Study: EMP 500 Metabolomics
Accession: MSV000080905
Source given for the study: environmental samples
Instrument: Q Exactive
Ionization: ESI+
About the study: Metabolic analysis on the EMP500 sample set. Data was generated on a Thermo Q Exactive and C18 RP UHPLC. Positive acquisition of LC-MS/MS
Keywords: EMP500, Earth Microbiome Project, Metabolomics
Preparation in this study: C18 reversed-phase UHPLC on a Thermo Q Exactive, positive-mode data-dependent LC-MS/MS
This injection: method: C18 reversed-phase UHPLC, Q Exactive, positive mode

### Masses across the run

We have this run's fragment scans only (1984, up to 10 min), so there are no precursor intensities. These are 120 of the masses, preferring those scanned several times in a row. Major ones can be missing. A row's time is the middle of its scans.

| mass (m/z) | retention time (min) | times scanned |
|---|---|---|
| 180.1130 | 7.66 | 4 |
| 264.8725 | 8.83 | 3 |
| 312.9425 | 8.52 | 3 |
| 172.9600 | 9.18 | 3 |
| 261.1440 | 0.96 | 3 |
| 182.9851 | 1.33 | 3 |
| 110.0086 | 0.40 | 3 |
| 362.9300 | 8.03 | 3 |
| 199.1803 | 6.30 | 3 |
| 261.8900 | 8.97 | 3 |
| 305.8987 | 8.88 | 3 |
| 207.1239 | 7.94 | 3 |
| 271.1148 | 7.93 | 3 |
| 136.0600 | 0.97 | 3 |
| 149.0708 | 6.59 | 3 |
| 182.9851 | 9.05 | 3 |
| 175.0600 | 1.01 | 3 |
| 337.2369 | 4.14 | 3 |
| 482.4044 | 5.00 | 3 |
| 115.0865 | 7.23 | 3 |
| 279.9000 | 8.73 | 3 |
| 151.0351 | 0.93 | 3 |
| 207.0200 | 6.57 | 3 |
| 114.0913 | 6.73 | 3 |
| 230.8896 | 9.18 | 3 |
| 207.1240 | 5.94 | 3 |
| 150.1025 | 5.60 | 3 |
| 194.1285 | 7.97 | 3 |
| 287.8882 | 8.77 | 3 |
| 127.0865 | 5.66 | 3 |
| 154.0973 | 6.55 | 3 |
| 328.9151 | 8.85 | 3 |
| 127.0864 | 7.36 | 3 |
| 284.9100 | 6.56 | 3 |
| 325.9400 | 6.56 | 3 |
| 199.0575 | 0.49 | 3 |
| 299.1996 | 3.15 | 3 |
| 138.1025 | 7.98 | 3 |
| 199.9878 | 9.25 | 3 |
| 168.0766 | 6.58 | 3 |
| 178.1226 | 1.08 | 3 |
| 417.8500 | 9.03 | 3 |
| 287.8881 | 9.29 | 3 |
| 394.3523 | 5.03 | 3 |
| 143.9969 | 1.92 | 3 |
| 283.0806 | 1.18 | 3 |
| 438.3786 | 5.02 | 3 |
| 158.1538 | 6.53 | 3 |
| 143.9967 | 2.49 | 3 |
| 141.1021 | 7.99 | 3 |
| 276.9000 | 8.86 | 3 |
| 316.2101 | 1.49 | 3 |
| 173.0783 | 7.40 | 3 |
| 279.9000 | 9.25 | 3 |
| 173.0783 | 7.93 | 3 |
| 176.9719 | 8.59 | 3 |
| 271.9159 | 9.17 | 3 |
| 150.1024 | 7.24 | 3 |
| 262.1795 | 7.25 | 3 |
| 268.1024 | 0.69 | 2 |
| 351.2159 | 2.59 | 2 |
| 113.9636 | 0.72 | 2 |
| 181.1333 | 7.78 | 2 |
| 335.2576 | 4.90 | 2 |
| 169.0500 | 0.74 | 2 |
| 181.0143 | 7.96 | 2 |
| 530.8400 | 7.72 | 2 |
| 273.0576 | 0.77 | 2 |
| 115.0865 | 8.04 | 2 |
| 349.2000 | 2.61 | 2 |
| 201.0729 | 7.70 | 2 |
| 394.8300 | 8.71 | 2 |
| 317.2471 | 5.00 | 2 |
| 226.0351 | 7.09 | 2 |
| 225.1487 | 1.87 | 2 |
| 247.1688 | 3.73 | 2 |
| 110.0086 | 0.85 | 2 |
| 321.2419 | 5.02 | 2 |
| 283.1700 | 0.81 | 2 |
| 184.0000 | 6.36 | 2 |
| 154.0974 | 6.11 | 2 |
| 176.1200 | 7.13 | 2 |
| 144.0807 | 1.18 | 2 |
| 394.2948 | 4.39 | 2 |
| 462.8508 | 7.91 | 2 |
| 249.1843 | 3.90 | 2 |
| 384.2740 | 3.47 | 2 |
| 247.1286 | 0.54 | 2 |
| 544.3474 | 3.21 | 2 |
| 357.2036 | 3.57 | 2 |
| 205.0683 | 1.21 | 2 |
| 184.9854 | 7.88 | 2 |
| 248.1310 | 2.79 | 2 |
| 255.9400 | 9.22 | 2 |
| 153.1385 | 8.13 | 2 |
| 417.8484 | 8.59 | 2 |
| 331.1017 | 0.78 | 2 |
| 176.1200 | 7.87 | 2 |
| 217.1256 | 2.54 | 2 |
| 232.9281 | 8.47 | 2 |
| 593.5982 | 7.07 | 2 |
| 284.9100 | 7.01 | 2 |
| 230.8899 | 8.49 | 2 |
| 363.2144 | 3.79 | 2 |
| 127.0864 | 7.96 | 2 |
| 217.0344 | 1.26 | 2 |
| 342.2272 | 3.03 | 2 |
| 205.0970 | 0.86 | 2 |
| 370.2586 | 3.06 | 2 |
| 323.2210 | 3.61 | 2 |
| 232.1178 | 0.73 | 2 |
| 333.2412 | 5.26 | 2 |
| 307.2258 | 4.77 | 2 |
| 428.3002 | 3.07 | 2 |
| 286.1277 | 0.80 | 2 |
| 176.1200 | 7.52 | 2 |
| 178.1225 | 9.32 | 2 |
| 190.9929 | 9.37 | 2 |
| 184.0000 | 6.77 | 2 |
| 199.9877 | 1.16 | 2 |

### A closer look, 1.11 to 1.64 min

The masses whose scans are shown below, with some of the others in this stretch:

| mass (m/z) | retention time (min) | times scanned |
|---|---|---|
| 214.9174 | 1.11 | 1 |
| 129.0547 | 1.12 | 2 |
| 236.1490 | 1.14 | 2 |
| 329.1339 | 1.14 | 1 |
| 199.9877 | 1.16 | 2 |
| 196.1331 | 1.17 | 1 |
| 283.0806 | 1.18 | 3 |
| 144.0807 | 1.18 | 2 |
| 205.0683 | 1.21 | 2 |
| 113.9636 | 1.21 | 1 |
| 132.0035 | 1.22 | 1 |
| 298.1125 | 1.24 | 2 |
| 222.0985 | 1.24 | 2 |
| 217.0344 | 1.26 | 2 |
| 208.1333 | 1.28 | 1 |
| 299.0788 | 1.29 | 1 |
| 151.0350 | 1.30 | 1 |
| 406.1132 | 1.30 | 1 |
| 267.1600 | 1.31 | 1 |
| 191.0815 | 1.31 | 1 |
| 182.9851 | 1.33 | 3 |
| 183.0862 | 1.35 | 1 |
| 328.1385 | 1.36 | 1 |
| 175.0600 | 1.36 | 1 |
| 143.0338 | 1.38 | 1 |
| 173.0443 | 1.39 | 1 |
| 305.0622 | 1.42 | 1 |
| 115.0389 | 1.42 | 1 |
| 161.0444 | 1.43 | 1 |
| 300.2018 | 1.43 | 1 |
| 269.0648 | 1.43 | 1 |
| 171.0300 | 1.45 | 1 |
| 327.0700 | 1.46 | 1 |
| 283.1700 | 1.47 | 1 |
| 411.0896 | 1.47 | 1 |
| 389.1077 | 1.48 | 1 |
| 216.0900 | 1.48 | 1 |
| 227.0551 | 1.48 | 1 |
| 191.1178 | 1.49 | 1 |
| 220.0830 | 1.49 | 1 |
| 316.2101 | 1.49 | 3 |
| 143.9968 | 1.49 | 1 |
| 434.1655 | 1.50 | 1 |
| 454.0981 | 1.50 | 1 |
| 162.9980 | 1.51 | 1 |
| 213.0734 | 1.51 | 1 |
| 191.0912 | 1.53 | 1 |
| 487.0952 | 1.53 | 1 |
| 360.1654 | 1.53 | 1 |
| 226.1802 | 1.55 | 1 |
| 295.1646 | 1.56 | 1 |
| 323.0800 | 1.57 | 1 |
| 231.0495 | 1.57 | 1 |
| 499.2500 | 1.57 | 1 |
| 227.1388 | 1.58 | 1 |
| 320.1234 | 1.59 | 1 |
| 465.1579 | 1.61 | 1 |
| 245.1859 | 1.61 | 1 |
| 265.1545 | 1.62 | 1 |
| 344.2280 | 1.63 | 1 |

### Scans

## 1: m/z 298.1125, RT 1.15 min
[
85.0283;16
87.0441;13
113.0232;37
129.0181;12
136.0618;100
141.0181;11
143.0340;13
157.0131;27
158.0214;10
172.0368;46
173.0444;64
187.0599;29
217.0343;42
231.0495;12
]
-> Best ion formula, uncertain: C10H20NO9+.
Assigned peaks:
  85.0283 C4H5O2+
  87.0441 C4H7O2+
  113.0232 C5H5O3+
  129.0181 C5H5O4+
  141.0181 C6H5O4+
  143.0340 C6H7O4+
  157.0131 C6H5O5+
  172.0368 C7H8O5+•
  173.0444 C7H9O5+
  187.0599 C8H11O5+
  217.0343 C8H9O7+
  231.0495 C9H11O7+

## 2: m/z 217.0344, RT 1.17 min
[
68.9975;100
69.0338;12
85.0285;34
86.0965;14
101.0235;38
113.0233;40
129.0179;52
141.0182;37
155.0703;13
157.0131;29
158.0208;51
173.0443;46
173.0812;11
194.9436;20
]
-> Precursor loses CO2 to 173.0443, C2H4O2 to 157.0131. Low-mass fragments fit 113.0233 C5H5O3+, 101.0235 C4H5O3+, 85.0285 C4H5O2+, 69.0338 C4H5O+.

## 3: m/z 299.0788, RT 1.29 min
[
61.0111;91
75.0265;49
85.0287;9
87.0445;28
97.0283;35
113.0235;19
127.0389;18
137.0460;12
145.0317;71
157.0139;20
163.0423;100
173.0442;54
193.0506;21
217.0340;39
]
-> C11H14N4O4S, [M+H]+: 5'-Methylthioinosine or an isomer (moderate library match). CSCC1OC(n2cnc3c(=O)nc[nH]c32)C(O)C1O. Class: Nucleosides, nucleotides, and analogues / 5-deoxyribonucleosides.
Assigned peaks:
  61.0111 C2H5S+
  75.0265 C3H7S+
  97.0283 C5H5O2+
  137.0460 C5H5N4O+
  145.0317 C6H9O2S+
  163.0423 C6H11O3S+

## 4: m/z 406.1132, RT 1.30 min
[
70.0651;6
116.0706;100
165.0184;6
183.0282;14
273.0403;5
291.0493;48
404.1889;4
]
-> Formula candidates: C19H20NO9+, score 0.88. Under C19H20NO9+: fragments: 291.0493 C14H11O7+, 273.0403 C14H9O6+, 183.0282 C8H7O5+, 165.0184 C8H5O4+.

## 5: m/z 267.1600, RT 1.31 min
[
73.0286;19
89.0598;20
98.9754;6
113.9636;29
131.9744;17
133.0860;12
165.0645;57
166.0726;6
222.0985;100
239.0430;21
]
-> Low-mass fragments fit 133.0860 C6H13O3+, 89.0598 C4H9O2+, 73.0286 C3H5O2+.

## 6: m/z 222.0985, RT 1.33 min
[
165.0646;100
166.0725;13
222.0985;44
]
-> Ion formula C9H12N5O2+; adduct and structure open. Likely class: Pteridines and derivatives.
Assigned peaks:
  165.0646 C6H7N5O+•
  166.0725 C6H8N5O+
  222.0985 precursor

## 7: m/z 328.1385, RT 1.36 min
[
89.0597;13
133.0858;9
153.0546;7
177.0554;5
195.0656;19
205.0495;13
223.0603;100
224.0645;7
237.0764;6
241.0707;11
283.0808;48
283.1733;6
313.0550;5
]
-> Ion C15H22NO7+, likely [M+NH4]+ of C15H18O7; structure open.
Assigned peaks:
  89.0597 C4H9O2+
  133.0858 C6H13O3+
  153.0546 C8H9O3+
  177.0554 C10H9O3+
  195.0656 C10H11O4+
  223.0603 C11H11O5+
  237.0764 C12H13O5+
  241.0707 C11H13O6+
  283.0808 C13H15O7+

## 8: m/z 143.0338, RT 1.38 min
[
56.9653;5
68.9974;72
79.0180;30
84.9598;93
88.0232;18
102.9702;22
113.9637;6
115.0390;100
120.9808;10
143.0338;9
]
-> Ion formula C6H7O4+; adduct and structure open.
Assigned peaks:
  68.9974 C3HO2+
  79.0180 C5H3O+
  115.0390 C5H7O3+
  143.0338 precursor

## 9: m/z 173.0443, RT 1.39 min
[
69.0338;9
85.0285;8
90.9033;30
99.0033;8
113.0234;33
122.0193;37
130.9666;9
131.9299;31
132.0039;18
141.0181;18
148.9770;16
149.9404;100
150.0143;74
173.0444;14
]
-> Ion C7H9O5+, likely [M+H]+ of C7H8O5; structure open. Some main peaks are unassigned, so the spectrum may be mixed.

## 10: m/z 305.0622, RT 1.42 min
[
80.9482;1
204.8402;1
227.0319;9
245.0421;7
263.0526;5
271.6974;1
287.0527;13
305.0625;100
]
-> Ion C13H14NaO7+, likely [M+Na]+ of C13H14O7; structure open.
Assigned peaks:
  227.0319 C11H8NaO4+
  245.0421 C11H10NaO5+
  263.0526 C11H12NaO6+
  287.0527 C13H12NaO6+
  305.0625 precursor

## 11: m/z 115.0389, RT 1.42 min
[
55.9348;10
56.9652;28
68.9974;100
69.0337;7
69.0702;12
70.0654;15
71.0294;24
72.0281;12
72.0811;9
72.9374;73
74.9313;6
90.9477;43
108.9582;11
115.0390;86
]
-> Precursor loses C2H6O to 68.9974. Low-mass fragments fit 69.0337 C4H5O+.

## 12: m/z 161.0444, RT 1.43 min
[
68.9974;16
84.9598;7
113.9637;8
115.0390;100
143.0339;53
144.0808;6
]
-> Ion C6H9O5+, likely [M+H]+ of C6H8O5; structure open.
Assigned peaks:
  68.9974 C3HO2+
  115.0390 C5H7O3+
  143.0339 C6H7O4+
Structure candidates for C6H8O5 [M+H]+, most likely first:
  3-Oxoadipic acid, O=C(O)CCC(=O)CC(=O)O (13%)
  2-oxoadipate, O=C(O)CCCC(=O)C(=O)O (3%)
  none of these (84%)

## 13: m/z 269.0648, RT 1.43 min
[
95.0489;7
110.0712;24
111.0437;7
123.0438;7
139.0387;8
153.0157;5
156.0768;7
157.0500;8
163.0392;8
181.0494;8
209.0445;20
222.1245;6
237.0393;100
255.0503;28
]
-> Ion C12H13O7+, likely [M+H]+ of C12H12O7; structure open.
Assigned peaks:
  95.0489 C6H7O+
  111.0437 C6H7O2+
  123.0438 C7H7O2+
  139.0387 C7H7O3+
  157.0500 C7H9O4+
  163.0392 C9H7O3+
  181.0494 C9H9O4+
  209.0445 C10H9O5+
  237.0393 C11H9O6+
  255.0503 C11H11O7+

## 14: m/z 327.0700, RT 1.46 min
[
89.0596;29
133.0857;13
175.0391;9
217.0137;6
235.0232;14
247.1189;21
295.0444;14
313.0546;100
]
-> Formula candidates: C14H15O9+, score 0.88. Top candidate: [M+H]+ of C14H14O9. Under C14H15O9+: fragments: 313.0546 C13H13O9+, 295.0444 C13H11O8+, 235.0232 C11H7O6+, 175.0391 C10H7O3+, 89.0596 C4H9O2+. Precursor loses CH4O to 295.0444.

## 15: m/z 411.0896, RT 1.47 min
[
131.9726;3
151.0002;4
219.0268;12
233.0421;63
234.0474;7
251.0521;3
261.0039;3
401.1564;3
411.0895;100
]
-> Ion C16H20NaO11+, likely [M+Na]+ of C16H20O11; structure open. Another ion of the same compound would help confirm this.
Assigned peaks:
  151.0002 C5H4NaO4+
  219.0268 C9H8NaO5+
  233.0421 C10H10NaO5+
  251.0521 C10H12NaO6+
  411.0895 precursor

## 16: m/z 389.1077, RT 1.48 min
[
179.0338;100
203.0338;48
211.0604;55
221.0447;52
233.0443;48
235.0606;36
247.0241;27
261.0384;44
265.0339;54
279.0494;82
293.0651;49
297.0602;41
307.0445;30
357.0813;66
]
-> Elutes with scan 15, and together they fit one molecule, C16H20O11, as [M+Na]+ there and [M+H]+ here. From this scan alone: Formula candidates: C17H17N4O7+, score 0.18. Precursor loses CH4O to 357.0813.

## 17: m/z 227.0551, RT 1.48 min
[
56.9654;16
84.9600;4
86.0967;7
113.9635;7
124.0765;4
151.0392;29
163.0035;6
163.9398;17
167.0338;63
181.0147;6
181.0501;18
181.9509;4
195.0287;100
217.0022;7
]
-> Ion formula C10H11O6+; adduct and structure open.
Assigned peaks:
  151.0392 C8H7O3+
  167.0338 C8H7O4+
  181.0501 C9H9O4+
  195.0287 C9H7O5+
Structure candidates for C10H10O6 [M+H]+, most likely first:
  dimethyl 4,5-dihydroxybenzene-1,2-dicarboxylate, COC(=O)c1cc(O)c(O)cc1C(=O)OC (16%)
  dimethyl 3,5-dihydroxybenzene-1,2-dicarboxylate, COC(=O)c1cc(O)cc(O)c1C(=O)OC (3%)
  none of these (81%)

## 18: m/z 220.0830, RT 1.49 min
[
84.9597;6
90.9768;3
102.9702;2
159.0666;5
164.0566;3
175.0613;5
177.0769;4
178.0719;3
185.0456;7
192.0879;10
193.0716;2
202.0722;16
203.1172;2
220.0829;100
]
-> Level 2: C9H9N5O2 | [M+H]+ | CCC(=O)c1cnc2[nH]c(N)nc(=O)c2n1.
Assigned peaks:
  159.0666 C8H7N4+
  164.0566 C6H6N5O+ from *c1cnc2[nH]c(N)nc(=O)c2n1
  175.0613 C8H7N4O+
  177.0769 C8H9N4O+
  178.0719 C7H8N5O+
  185.0456 C9H5N4O+
  192.0879 C8H10N5O+
  193.0716 C8H9N4O2+
  202.0722 C9H8N5O+
  220.0829 precursor

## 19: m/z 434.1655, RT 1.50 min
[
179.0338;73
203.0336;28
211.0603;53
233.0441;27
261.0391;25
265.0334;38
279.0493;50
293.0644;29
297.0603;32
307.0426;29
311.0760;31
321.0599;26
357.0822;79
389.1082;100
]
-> Precursor loses C2H7N to 389.1082.

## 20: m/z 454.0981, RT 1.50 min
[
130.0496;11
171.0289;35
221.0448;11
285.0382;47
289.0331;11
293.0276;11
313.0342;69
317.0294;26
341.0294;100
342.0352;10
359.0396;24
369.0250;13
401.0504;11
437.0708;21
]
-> Formula candidates: C20H24NO7S2+, score 0.20. Low-mass fragments fit 130.0496 C5H8NO3+.

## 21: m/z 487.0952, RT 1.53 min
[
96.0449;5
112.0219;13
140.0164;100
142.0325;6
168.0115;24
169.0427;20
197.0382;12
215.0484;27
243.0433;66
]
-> Formula candidates: C26H19N2O6S+, score 0.15. Low-mass fragments fit 96.0449 C5H6NO+.

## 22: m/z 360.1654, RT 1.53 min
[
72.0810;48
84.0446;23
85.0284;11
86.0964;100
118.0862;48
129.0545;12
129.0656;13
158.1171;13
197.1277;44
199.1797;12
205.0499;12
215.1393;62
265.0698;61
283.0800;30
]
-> Low-mass fragments fit 129.0656 C5H9N2O2+, 118.0862 C5H12NO2+, 86.0964 C5H12N+, 85.0284 C4H5O2+, 84.0446 C4H6NO+, 72.0810 C4H10N+.

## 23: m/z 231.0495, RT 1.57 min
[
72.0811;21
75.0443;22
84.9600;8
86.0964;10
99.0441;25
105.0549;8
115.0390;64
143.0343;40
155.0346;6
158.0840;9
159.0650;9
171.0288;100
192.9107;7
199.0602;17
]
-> Ion C9H11O7+, likely [M+H]+ of C9H10O7; structure open.
Assigned peaks:
  75.0443 C3H7O2+
  99.0441 C5H7O2+
  115.0390 C5H7O3+
  143.0343 C6H7O4+
  155.0346 C7H7O4+
  159.0650 C7H11O4+
  171.0288 C7H7O5+
Structure candidates for C9H10O7 [M+H]+, most likely first:
  dimethyl (2S)-4-methoxy-5-oxo-2H-furan-2,3-dicarboxylate, COC(=O)C1=C(OC)C(=O)OC1C(=O)OC (11%)
  COC(=O)C1=CC(=O)OC1(OC)C(=O)OC (in silico) (3%)
  none of these (86%)

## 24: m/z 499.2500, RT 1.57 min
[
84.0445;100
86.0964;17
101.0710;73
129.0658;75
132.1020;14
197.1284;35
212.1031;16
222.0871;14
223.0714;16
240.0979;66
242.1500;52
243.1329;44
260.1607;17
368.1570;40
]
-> Ion C21H35N6O8+, likely [M+H]+ of C21H34N6O8; structure open. Likely class: Polypeptides.
Assigned peaks:
  84.0445 C4H6NO+
  86.0964 C5H12N+
  101.0710 C4H9N2O+
  129.0658 C5H9N2O2+
  132.1020 C6H14NO2+
  197.1284 C10H17N2O2+
  212.1031 C9H14N3O3+
  222.0871 C10H12N3O3+
  223.0714 C10H11N2O4+
  240.0979 C10H14N3O4+
  242.1500 C11H20N3O3+
  260.1607 C11H22N3O4+
  368.1570 C15H22N5O6+

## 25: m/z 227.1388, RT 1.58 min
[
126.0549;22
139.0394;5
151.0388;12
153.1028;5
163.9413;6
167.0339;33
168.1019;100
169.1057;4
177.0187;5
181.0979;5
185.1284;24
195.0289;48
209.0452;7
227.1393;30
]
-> Ion C11H19N2O3+, likely [M+H]+ of C11H18N2O3; structure open.
Assigned peaks:
  126.0549 C6H8NO2+
  139.0394 C7H7O3+
  153.1028 C8H13N2O+
  168.1019 C9H14NO2+
  181.0979 C9H13N2O2+
  185.1284 C9H17N2O2+
  227.1393 precursor

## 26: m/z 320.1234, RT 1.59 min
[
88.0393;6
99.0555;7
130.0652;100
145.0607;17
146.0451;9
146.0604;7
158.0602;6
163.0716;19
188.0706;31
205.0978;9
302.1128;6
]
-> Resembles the [M+H]+ spectrum of Indole-3-acetyl-L-aspartic acid (O=C(O)CC(NC(=O)Cc1c[nH]c2ccccc12)C(=O)O, m/z 291.0975); the precursor differs by +CH3N. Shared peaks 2, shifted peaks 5. So [M+H]+ of C15H17N3O5. The formula is firmer than the structure.
Assigned peaks:
  88.0393 C3H6NO2+
  130.0652 C9H8N+
  145.0607 C5H9N2O3+
  158.0602 C10H8NO+
  163.0716 C5H11N2O4+
  205.0978 C11H13N2O2+
  302.1128 C15H16N3O4+

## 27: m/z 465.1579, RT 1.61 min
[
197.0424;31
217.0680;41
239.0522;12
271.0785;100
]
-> Formula candidates: C24H25N4O4S+, score 0.37.

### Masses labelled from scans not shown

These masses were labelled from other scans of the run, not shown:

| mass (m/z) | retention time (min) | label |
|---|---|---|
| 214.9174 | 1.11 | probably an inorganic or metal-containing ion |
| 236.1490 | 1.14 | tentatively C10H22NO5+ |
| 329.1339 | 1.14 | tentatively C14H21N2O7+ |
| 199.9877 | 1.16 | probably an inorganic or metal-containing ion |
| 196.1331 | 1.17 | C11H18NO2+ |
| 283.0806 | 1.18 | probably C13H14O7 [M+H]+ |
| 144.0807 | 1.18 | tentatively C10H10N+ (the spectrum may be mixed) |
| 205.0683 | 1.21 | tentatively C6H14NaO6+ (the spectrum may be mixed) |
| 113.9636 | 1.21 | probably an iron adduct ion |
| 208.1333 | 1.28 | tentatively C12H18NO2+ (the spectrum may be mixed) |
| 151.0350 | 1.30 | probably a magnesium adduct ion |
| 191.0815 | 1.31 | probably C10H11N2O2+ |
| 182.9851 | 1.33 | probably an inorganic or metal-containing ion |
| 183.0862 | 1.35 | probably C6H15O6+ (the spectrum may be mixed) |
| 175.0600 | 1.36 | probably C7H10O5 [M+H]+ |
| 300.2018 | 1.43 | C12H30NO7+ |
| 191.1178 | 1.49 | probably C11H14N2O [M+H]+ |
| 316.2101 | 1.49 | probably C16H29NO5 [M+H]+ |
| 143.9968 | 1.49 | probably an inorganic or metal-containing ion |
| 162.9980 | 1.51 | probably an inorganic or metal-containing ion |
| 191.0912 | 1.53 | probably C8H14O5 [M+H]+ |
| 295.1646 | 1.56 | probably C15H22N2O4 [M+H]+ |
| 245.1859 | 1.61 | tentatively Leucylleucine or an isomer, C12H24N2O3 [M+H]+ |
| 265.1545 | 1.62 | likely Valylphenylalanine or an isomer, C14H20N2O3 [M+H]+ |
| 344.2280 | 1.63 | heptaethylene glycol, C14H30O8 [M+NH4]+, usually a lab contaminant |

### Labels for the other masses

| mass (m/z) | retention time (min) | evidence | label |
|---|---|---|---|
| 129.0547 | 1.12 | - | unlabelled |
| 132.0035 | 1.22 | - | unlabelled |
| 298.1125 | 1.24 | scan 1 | tentatively C10H20NO9+ |
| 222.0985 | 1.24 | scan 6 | C9H12N5O2+ |
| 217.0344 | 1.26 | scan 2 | unlabelled |
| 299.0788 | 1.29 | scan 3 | tentatively 5'-Methylthioinosine or an isomer, C11H14N4O4S [M+H]+ |
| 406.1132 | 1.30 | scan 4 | unlabelled |
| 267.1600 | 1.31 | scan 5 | unlabelled |
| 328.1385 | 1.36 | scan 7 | probably C15H18O7 [M+NH4]+ |
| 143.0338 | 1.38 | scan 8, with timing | probably [M+H-H2O]+ of the molecule that gives 161.0444 (C6H8O5) |
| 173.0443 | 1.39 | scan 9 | probably C7H8O5 [M+H]+ (the spectrum may be mixed) |
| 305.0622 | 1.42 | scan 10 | probably C13H14O7 [M+Na]+ |
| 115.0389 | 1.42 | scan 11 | unlabelled |
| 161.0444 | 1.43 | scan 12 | probably C6H8O5 [M+H]+ |
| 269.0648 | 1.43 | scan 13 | probably C12H12O7 [M+H]+ |
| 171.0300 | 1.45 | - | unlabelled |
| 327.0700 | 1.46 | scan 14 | unlabelled |
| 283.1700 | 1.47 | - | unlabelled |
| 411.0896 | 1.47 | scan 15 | probably C16H20O11 [M+Na]+ |
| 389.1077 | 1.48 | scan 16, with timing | probably [M+H]+ of the molecule that gives 411.0896 (C16H20O11) |
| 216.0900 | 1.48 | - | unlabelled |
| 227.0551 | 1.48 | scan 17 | C10H11O6+ |
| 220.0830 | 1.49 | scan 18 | putatively CCC(=O)c1cnc2[nH]c(N)nc(=O)c2n1, C9H9N5O2 [M+H]+ |
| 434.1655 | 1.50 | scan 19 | unlabelled |
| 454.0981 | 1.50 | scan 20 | unlabelled |
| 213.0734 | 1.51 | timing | probably [M+Na]+ of the molecule that gives 191.0912 (C8H14O5) |
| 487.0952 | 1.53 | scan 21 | unlabelled |
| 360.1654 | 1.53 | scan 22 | unlabelled |
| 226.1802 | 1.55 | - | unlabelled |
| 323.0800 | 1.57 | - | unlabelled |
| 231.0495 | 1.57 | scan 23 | probably C9H10O7 [M+H]+ |
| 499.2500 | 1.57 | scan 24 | probably C21H34N6O8 [M+H]+ |
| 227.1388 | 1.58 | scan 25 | probably C11H18N2O3 [M+H]+ |
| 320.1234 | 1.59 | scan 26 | probably C15H17N3O5 [M+H]+ |
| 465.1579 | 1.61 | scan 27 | unlabelled |

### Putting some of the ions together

- At 1.43 min, 2 masses probably come from one molecule, C6H8O5: 161.0444 [M+H]+ and 143.0338 [M+H-H2O]+.
- At 1.47 min, 2 masses probably come from one molecule, C16H20O11: 411.0896 [M+Na]+ and 389.1077 [M+H]+.
- At 1.53 min, 2 masses probably come from one molecule, C8H14O5: 191.0912 [M+H]+ and 213.0734 [M+Na]+.